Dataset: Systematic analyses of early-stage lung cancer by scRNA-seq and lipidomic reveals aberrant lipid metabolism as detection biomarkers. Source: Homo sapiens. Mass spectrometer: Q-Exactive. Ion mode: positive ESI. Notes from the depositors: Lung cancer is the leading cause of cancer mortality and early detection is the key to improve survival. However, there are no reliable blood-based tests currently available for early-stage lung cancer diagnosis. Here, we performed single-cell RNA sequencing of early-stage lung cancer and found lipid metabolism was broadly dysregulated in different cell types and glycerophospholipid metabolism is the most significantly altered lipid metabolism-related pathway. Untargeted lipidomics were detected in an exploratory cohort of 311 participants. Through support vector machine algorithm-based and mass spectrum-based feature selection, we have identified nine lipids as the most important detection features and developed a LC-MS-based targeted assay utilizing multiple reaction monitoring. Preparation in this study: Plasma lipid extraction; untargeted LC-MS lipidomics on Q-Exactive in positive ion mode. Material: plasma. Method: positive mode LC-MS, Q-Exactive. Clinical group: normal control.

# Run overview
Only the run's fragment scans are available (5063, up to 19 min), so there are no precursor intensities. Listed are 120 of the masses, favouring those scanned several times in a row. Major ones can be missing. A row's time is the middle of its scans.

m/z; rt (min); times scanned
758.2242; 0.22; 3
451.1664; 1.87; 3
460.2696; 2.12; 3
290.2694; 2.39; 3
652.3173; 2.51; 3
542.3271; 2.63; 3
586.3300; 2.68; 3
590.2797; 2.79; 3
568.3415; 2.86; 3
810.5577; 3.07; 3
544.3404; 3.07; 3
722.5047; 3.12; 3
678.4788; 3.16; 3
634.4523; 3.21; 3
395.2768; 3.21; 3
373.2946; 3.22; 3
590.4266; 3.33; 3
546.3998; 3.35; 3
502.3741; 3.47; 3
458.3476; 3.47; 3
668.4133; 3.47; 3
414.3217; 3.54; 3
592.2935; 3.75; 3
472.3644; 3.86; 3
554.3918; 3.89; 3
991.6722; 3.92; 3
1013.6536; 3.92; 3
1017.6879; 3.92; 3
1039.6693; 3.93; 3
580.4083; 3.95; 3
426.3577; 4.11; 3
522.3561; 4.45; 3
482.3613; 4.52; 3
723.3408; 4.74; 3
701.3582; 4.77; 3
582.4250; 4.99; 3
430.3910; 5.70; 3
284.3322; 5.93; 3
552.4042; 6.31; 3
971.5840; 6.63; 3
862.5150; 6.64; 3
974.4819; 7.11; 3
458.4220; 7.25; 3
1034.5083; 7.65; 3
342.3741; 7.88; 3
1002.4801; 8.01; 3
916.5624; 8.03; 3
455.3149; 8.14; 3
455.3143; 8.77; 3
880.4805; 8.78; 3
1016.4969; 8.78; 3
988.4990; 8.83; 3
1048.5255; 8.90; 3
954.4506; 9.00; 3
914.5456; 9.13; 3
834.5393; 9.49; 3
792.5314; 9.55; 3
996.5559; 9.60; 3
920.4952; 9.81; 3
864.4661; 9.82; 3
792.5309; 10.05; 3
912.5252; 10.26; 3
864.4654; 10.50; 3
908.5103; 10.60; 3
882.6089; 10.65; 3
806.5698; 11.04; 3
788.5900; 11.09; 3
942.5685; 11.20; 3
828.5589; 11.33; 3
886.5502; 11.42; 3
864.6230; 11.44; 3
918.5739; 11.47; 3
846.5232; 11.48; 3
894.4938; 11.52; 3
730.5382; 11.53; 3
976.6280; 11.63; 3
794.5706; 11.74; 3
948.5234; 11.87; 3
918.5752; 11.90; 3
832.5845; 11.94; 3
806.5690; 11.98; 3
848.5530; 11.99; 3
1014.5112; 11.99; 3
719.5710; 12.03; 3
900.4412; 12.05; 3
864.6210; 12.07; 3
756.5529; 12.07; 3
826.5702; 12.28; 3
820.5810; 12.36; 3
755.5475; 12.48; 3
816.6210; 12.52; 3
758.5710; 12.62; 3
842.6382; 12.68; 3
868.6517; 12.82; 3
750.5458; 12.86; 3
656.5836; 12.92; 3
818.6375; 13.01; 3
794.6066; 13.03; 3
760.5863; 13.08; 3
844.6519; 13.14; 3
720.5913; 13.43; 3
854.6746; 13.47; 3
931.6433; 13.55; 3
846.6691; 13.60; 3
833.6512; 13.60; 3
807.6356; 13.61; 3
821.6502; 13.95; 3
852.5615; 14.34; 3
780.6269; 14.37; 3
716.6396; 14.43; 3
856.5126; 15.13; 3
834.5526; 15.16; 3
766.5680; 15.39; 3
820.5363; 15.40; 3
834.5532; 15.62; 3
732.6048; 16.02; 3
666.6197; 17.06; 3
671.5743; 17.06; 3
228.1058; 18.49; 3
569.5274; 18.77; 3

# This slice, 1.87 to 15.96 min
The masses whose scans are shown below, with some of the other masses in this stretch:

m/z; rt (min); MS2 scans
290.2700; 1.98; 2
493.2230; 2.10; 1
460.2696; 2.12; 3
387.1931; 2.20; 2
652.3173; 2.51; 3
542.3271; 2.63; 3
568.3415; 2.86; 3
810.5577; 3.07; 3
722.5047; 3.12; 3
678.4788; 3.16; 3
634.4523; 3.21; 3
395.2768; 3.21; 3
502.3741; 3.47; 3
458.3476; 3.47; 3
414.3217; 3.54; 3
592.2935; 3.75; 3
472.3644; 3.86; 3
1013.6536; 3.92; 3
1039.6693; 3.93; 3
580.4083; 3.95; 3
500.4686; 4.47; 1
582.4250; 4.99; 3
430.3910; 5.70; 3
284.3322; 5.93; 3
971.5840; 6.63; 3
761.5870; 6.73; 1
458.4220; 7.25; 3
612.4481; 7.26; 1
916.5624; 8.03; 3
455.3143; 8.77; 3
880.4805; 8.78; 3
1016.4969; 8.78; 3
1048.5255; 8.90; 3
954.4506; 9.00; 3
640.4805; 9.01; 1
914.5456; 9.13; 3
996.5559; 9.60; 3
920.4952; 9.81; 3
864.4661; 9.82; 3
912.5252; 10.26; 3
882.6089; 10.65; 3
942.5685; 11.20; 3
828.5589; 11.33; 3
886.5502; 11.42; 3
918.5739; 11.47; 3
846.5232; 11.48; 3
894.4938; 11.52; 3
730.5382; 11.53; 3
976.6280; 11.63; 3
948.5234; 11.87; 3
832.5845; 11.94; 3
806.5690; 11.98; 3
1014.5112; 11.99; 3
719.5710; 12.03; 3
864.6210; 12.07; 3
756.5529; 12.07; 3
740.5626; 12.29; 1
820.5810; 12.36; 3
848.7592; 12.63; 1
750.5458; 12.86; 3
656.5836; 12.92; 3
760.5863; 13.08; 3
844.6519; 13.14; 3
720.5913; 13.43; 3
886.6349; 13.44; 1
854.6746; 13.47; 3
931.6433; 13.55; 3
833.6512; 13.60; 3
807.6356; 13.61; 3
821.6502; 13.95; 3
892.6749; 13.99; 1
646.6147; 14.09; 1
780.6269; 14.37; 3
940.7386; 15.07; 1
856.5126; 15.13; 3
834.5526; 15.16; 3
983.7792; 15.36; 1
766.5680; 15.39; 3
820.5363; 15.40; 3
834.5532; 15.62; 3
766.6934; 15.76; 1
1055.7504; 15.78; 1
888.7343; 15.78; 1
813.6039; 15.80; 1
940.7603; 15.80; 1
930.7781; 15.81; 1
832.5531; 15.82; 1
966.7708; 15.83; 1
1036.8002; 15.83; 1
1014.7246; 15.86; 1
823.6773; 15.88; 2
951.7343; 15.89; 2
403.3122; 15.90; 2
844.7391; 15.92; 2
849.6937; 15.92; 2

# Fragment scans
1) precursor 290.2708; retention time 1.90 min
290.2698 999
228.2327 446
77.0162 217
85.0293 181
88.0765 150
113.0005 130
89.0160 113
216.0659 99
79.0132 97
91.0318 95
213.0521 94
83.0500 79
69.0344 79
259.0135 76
Best ion formula, uncertain: C16H36NO3+. A better scan would help confirm this.

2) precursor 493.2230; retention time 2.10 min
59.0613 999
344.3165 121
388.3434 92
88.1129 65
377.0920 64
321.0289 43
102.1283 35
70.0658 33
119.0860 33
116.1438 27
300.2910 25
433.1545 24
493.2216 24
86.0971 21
By mass alone: 88.1129 C5H14N+, 59.0613 C2H7N2+.

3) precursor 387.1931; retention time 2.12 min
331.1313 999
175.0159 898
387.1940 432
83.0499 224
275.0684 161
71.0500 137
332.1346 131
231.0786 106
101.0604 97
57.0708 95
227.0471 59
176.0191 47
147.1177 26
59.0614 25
Best ion formula, uncertain: C21H27N2O5+.
Peak assignments:
- 387.1940 C21H27N2O5+ precursor
- 331.1313 C17H19N2O5+ (loss of C4H8)
- 275.0684 C13H11N2O5+
- 231.0786 C12H11N2O3+
- 227.0471 C12H7N2O3+
- 101.0604 C5H9O2+
- 83.0499 C5H7O+
- 71.0500 C4H7O+
- 57.0708 C4H9+

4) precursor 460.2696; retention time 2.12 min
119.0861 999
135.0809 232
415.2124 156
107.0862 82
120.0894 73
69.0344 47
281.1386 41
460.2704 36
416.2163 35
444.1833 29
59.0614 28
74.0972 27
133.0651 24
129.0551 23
Losses from the precursor: C2H7N to 415.2124. By mass alone: 119.0861 C9H11+, 107.0862 C8H11+. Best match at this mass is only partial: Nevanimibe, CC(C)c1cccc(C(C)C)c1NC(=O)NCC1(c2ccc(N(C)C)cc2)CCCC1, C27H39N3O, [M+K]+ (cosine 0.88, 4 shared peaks).

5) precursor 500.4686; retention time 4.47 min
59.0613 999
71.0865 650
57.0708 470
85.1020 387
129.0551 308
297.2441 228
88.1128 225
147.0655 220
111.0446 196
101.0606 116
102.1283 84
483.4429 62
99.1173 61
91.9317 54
Ion formula C30H62NO4+; adduct and structure open.
Peak assignments:
- 483.4429 C30H59O4+ (loss of NH3)
- 147.0655 C6H11O4+
- 129.0551 C6H9O3+
- 111.0446 C6H7O2+
- 101.0606 C5H9O2+
- 99.1173 C7H15+
- 85.1020 C6H13+
- 71.0865 C5H11+
- 57.0708 C4H9+

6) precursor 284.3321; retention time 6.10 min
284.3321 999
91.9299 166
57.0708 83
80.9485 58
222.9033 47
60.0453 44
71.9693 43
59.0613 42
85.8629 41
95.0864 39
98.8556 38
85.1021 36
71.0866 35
Ion formula C19H42N+; adduct and structure open.

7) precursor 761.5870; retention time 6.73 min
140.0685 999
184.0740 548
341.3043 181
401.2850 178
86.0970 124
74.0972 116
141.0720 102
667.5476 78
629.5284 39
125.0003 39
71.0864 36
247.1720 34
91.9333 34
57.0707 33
By mass alone: 86.0970 C5H12N+, 74.0972 C4H12N+.

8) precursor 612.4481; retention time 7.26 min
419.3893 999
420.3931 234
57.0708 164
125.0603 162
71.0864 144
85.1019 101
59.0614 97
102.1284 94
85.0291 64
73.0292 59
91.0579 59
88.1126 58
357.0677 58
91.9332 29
By mass alone: 102.1284 C6H16N+, 88.1126 C5H14N+, 85.1019 C6H13+, 85.0291 C4H5O2+, 73.0292 C3H5O2+, 71.0864 C5H11+, 59.0614 C2H7N2+, 57.0708 C4H9+.

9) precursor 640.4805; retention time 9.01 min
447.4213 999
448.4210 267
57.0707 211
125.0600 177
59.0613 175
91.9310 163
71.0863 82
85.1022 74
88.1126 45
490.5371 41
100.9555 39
By mass alone: 85.1022 C6H13+, 71.0863 C5H11+, 59.0613 C2H7N2+, 57.0707 C4H9+.

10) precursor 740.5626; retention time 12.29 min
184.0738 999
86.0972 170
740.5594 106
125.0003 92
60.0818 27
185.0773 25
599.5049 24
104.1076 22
Lipid: PC O-34:4 (C42H78NO7P, [M+H]+). Sum composition; the individual chains are not resolved.
Peak assignments:
- 740.5594 C42H79NO7P+ precursor
- 125.0003 C2H6O4P+
- 86.0972 C5H12N+

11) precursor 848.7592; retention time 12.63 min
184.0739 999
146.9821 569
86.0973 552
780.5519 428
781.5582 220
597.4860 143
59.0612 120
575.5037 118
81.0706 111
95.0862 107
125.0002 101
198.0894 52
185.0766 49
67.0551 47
By mass alone: 95.0862 C7H11+, 86.0973 C5H12N+, 81.0706 C6H9+, 59.0612 C2H7N2+.

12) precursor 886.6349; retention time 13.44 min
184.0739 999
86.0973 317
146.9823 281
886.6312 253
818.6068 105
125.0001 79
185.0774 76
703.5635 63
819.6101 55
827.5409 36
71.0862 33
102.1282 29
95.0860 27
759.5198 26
Ion formula C50H90NNaO8P+; adduct and structure open. Another ion of the same compound would help confirm this.
Peak assignments:
- 886.6312 C50H90NNaO8P+ precursor
- 146.9823 C2H5NaO4P+
- 86.0973 C5H12N+

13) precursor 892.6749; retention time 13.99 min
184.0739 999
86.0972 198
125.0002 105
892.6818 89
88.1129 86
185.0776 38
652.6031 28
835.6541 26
Fragments are those of a phosphatidylcholine. Mass fits PC 44:5, C52H94NO8P, as [M+H]+.
Peak assignments:
- 892.6818 C52H95NO8P+ precursor
- 125.0002 C2H6O4P+
- 88.1129 C5H14N+
- 86.0972 C5H12N+

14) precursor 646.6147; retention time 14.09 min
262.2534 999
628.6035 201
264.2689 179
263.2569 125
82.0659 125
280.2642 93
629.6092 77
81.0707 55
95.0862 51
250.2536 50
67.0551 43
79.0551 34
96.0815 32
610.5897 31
C42H80NO3+; most likely C42H79NO3 as [M+H]+. No structure assigned.
Peak assignments:
- 628.6035 C42H78NO2+ (loss of H2O)
- 280.2642 C18H34NO+
- 264.2689 C18H34N+
- 262.2534 C18H32N+
- 250.2536 C17H32N+
- 95.0862 C7H11+
- 82.0659 C5H8N+
- 81.0707 C6H9+
- 67.0551 C5H7+

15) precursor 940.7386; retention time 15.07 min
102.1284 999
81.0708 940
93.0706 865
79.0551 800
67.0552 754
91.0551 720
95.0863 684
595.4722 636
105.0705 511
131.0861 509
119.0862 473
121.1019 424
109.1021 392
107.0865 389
Ion formula C61H98NO6+; adduct and structure open.
Peak assignments:
- 595.4722 C39H63O4+
- 131.0861 C10H11+
- 121.1019 C9H13+
- 119.0862 C9H11+
- 109.1021 C8H13+
- 107.0865 C8H11+
- 105.0705 C8H9+
- 95.0863 C7H11+
- 93.0706 C7H9+
- 91.0551 C7H7+
- 81.0708 C6H9+
- 79.0551 C6H7+
- 67.0552 C5H7+

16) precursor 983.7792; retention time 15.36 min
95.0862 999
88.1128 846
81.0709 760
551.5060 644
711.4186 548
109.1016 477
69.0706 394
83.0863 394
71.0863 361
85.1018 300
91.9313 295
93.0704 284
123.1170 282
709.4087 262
Ion formula C63H103N2O6+; adduct and structure open. Another ion of the same compound would help confirm this.
Peak assignments:
- 551.5060 C35H67O4+
- 123.1170 C9H15+
- 109.1016 C8H13+
- 95.0862 C7H11+
- 93.0704 C7H9+
- 88.1128 C5H14N+
- 85.1018 C6H13+
- 83.0863 C6H11+
- 81.0709 C6H9+
- 71.0863 C5H11+
- 69.0706 C5H9+

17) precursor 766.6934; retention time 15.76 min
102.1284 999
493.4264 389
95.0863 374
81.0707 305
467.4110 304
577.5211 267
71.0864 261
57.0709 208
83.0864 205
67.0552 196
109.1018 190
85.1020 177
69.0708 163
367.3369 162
Best ion formula, uncertain: C47H92NO6+.
Peak assignments:
- 577.5211 C37H69O4+
- 493.4264 C31H57O4+
- 467.4110 C29H55O4+
- 367.3369 C27H43+
- 109.1018 C8H13+
- 95.0863 C7H11+
- 85.1020 C6H13+
- 83.0864 C6H11+
- 81.0707 C6H9+
- 71.0864 C5H11+
- 69.0708 C5H9+
- 67.0552 C5H7+
- 57.0709 C4H9+

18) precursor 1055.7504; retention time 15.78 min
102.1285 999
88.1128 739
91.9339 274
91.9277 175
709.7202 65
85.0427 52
By mass alone: 102.1285 C6H16N+, 88.1128 C5H14N+.

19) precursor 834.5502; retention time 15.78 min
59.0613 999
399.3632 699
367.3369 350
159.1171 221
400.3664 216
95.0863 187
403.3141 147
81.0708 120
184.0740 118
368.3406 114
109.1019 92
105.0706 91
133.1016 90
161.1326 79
By mass alone: 133.1016 C10H13+, 109.1019 C8H13+, 105.0706 C8H9+, 95.0863 C7H11+, 81.0708 C6H9+, 59.0613 C2H7N2+.

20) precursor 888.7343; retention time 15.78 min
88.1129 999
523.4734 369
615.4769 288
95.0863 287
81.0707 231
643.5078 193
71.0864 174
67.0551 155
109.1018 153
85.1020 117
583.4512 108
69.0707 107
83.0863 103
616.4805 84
By mass alone: 109.1018 C8H13+, 95.0863 C7H11+, 88.1129 C5H14N+, 85.1020 C6H13+, 83.0863 C6H11+, 81.0707 C6H9+, 71.0864 C5H11+, 69.0707 C5H9+, 67.0551 C5H7+.

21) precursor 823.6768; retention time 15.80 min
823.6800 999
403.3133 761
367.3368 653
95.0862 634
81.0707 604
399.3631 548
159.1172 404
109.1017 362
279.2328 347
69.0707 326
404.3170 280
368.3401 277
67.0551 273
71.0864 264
Best ion formula, uncertain: C51H92NaO6+. A better scan would help confirm this.
Peak assignments:
- 823.6800 C51H92NaO6+ precursor
- 159.1172 C12H15+
- 109.1017 C8H13+
- 95.0862 C7H11+
- 81.0707 C6H9+
- 71.0864 C5H11+
- 69.0707 C5H9+
- 67.0551 C5H7+

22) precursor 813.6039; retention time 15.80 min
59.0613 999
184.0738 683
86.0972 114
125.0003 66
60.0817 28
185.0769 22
By mass alone: 86.0972 C5H12N+, 59.0613 C2H7N2+.

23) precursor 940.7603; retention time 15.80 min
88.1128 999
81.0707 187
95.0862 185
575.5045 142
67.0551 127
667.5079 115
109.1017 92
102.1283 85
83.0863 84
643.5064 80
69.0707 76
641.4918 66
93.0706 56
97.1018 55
By mass alone: 109.1017 C8H13+, 102.1283 C6H16N+, 97.1018 C7H13+, 95.0862 C7H11+, 93.0706 C7H9+, 88.1128 C5H14N+, 83.0863 C6H11+, 81.0707 C6H9+, 69.0707 C5H9+, 67.0551 C5H7+.

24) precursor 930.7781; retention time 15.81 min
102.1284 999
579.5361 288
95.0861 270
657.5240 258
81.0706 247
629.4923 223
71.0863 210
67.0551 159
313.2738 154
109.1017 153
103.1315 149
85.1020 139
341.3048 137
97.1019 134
By mass alone: 109.1017 C8H13+, 102.1284 C6H16N+, 97.1019 C7H13+, 95.0861 C7H11+, 85.1020 C6H13+, 81.0706 C6H9+, 71.0863 C5H11+, 67.0551 C5H7+.

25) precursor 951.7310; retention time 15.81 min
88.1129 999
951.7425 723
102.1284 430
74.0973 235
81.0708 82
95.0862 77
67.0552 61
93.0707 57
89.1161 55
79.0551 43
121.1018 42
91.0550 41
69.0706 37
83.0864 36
Best ion formula, uncertain: C61H98NaO6+. What was isolated is the M+2 isotope of that ion.

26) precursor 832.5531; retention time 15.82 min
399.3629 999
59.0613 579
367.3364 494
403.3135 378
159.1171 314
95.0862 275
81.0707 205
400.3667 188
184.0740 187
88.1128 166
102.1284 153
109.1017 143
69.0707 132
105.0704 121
By mass alone: 109.1017 C8H13+, 105.0704 C8H9+, 102.1284 C6H16N+, 95.0862 C7H11+, 88.1128 C5H14N+, 81.0707 C6H9+, 69.0707 C5H9+, 59.0613 C2H7N2+.

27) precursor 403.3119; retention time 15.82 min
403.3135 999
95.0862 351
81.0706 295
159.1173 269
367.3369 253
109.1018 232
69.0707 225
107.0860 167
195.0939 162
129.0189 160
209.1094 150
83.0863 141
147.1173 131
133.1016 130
Losses from the precursor: HCl to 367.3369. By mass alone: 133.1016 C10H13+, 109.1018 C8H13+, 107.0860 C8H11+, 95.0862 C7H11+, 83.0863 C6H11+, 81.0706 C6H9+, 69.0707 C5H9+. Formula candidates: C28H39N2+, score 0.25.

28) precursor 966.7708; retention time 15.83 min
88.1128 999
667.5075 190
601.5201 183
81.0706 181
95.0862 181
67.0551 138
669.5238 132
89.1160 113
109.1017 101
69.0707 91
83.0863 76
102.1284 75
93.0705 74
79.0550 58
By mass alone: 109.1017 C8H13+, 102.1284 C6H16N+, 95.0862 C7H11+, 93.0705 C7H9+, 88.1128 C5H14N+, 83.0863 C6H11+, 81.0706 C6H9+, 79.0550 C6H7+, 69.0707 C5H9+, 67.0551 C5H7+.

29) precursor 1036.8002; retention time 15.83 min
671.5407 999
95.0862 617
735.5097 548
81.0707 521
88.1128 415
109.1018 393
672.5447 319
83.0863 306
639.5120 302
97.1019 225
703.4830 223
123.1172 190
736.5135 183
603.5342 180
By mass alone: 123.1172 C9H15+, 109.1018 C8H13+, 97.1019 C7H13+, 95.0862 C7H11+, 88.1128 C5H14N+, 83.0863 C6H11+, 81.0707 C6H9+.

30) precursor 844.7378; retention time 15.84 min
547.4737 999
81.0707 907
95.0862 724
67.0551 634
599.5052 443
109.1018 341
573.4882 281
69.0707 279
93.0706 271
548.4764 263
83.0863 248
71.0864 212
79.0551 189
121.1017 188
Lipid: TG 50:4 (C53H94O6, [M+NH4]+).
Peak assignments:
- 599.5052 C39H67O4+
- 573.4882 C37H65O4+
- 547.4737 C35H63O4+
- 121.1017 C9H13+
- 109.1018 C8H13+
- 95.0862 C7H11+
- 93.0706 C7H9+
- 83.0863 C6H11+
- 81.0707 C6H9+
- 79.0551 C6H7+
- 71.0864 C5H11+
- 69.0707 C5H9+
- 67.0551 C5H7+

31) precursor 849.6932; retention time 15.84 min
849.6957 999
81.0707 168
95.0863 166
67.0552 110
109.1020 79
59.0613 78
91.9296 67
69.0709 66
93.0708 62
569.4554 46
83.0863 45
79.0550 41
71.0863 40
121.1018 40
Comes out with scan 30, and the two masses fit one molecule, C53H94O6, as [M+NH4]+ there and [M+Na]+ here. That would make the ion C53H94NaO6+.
Peak assignments:
- 849.6957 C53H94NaO6+ precursor
- 121.1018 C9H13+
- 109.1020 C8H13+
- 95.0863 C7H11+
- 93.0708 C7H9+
- 83.0863 C6H11+
- 81.0707 C6H9+
- 79.0550 C6H7+
- 71.0863 C5H11+
- 69.0709 C5H9+
- 67.0552 C5H7+

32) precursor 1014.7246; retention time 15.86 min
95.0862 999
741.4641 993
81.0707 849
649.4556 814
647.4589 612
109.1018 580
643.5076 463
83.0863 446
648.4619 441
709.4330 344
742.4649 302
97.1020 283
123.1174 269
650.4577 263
By mass alone: 123.1174 C9H15+, 109.1018 C8H13+, 97.1020 C7H13+, 95.0862 C7H11+, 83.0863 C6H11+, 81.0707 C6H9+.

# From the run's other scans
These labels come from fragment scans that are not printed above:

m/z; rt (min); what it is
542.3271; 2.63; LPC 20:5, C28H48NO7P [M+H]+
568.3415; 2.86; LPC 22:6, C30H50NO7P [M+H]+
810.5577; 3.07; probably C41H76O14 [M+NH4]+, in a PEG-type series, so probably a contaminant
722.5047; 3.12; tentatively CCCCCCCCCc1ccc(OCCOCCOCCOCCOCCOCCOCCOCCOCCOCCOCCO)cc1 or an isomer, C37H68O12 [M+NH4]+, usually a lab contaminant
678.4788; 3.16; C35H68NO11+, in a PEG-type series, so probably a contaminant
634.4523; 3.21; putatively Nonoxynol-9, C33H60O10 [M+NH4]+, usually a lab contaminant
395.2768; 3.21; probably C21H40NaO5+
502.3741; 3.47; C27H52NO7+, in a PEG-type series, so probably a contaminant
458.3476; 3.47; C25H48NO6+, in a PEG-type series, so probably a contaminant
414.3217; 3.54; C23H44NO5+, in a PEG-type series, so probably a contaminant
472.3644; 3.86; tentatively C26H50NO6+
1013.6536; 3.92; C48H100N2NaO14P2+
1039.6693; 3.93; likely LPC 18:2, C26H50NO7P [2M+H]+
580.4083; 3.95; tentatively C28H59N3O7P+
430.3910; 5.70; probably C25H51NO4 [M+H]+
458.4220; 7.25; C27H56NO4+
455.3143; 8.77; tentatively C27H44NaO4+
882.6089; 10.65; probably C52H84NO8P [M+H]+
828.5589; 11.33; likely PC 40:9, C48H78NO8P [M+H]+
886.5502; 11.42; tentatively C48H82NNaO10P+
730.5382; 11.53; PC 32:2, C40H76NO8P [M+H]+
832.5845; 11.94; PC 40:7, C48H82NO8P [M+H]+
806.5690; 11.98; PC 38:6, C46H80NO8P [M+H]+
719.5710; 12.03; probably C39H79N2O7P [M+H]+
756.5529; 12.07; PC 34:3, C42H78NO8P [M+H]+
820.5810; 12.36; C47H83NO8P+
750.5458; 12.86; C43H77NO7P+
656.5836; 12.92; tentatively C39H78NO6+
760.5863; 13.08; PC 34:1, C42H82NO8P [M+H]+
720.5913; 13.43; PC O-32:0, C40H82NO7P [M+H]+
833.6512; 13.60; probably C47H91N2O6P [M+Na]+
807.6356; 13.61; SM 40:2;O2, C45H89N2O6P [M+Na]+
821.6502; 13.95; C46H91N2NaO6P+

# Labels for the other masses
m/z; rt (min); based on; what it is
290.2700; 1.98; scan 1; tentatively C16H36NO3+
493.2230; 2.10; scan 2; not assigned
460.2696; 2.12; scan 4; not assigned
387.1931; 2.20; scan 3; tentatively C21H27N2O5+
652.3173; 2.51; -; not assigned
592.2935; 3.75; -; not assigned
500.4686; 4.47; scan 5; C30H62NO4+
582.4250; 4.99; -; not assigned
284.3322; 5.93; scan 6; probably C19H42N+
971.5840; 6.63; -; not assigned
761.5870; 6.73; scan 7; not assigned
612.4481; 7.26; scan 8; not assigned
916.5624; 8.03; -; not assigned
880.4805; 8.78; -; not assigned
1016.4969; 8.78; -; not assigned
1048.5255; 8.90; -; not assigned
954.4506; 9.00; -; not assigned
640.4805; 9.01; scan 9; not assigned
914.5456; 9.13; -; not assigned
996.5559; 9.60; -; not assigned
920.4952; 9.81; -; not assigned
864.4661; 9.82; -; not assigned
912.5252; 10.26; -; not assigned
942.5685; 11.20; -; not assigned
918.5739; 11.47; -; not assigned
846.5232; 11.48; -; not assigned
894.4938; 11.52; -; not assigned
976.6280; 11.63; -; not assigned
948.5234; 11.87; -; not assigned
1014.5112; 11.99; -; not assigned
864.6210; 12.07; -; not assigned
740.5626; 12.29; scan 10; PC O-34:4, C42H78NO7P [M+H]+
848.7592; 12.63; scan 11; not assigned
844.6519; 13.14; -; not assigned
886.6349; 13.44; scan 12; probably C50H90NNaO8P+
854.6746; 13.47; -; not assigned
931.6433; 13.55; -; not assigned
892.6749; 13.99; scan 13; PC 44:5, C52H94NO8P [M+H]+
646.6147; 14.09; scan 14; probably C42H79NO3 [M+H]+
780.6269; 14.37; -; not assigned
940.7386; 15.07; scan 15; C61H98NO6+
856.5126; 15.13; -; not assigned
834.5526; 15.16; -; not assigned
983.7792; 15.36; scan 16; probably C63H103N2O6+
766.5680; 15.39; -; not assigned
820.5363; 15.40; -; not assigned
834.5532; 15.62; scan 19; not assigned
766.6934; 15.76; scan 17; tentatively C47H92NO6+
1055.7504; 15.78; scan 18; not assigned
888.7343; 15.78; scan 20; not assigned
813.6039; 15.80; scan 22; not assigned
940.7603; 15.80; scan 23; not assigned
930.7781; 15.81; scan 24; not assigned
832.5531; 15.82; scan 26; not assigned
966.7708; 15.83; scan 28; not assigned
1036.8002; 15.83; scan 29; not assigned
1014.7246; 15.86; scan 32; not assigned
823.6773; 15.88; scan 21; tentatively C51H92NaO6+
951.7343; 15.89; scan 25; perhaps an isotope peak of C61H98NaO6+
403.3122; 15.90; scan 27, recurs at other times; not assigned (perhaps background, or a peak's tail)
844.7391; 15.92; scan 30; TG 50:4, C53H94O6 [M+NH4]+
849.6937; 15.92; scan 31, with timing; probably [M+Na]+ of the molecule that gives 844.7391 (TG 50:4)

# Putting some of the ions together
- At 15.92 min, 2 masses probably come from one molecule, TG 50:4 (C53H94O6): 844.7391 [M+NH4]+ and 849.6937 [M+Na]+.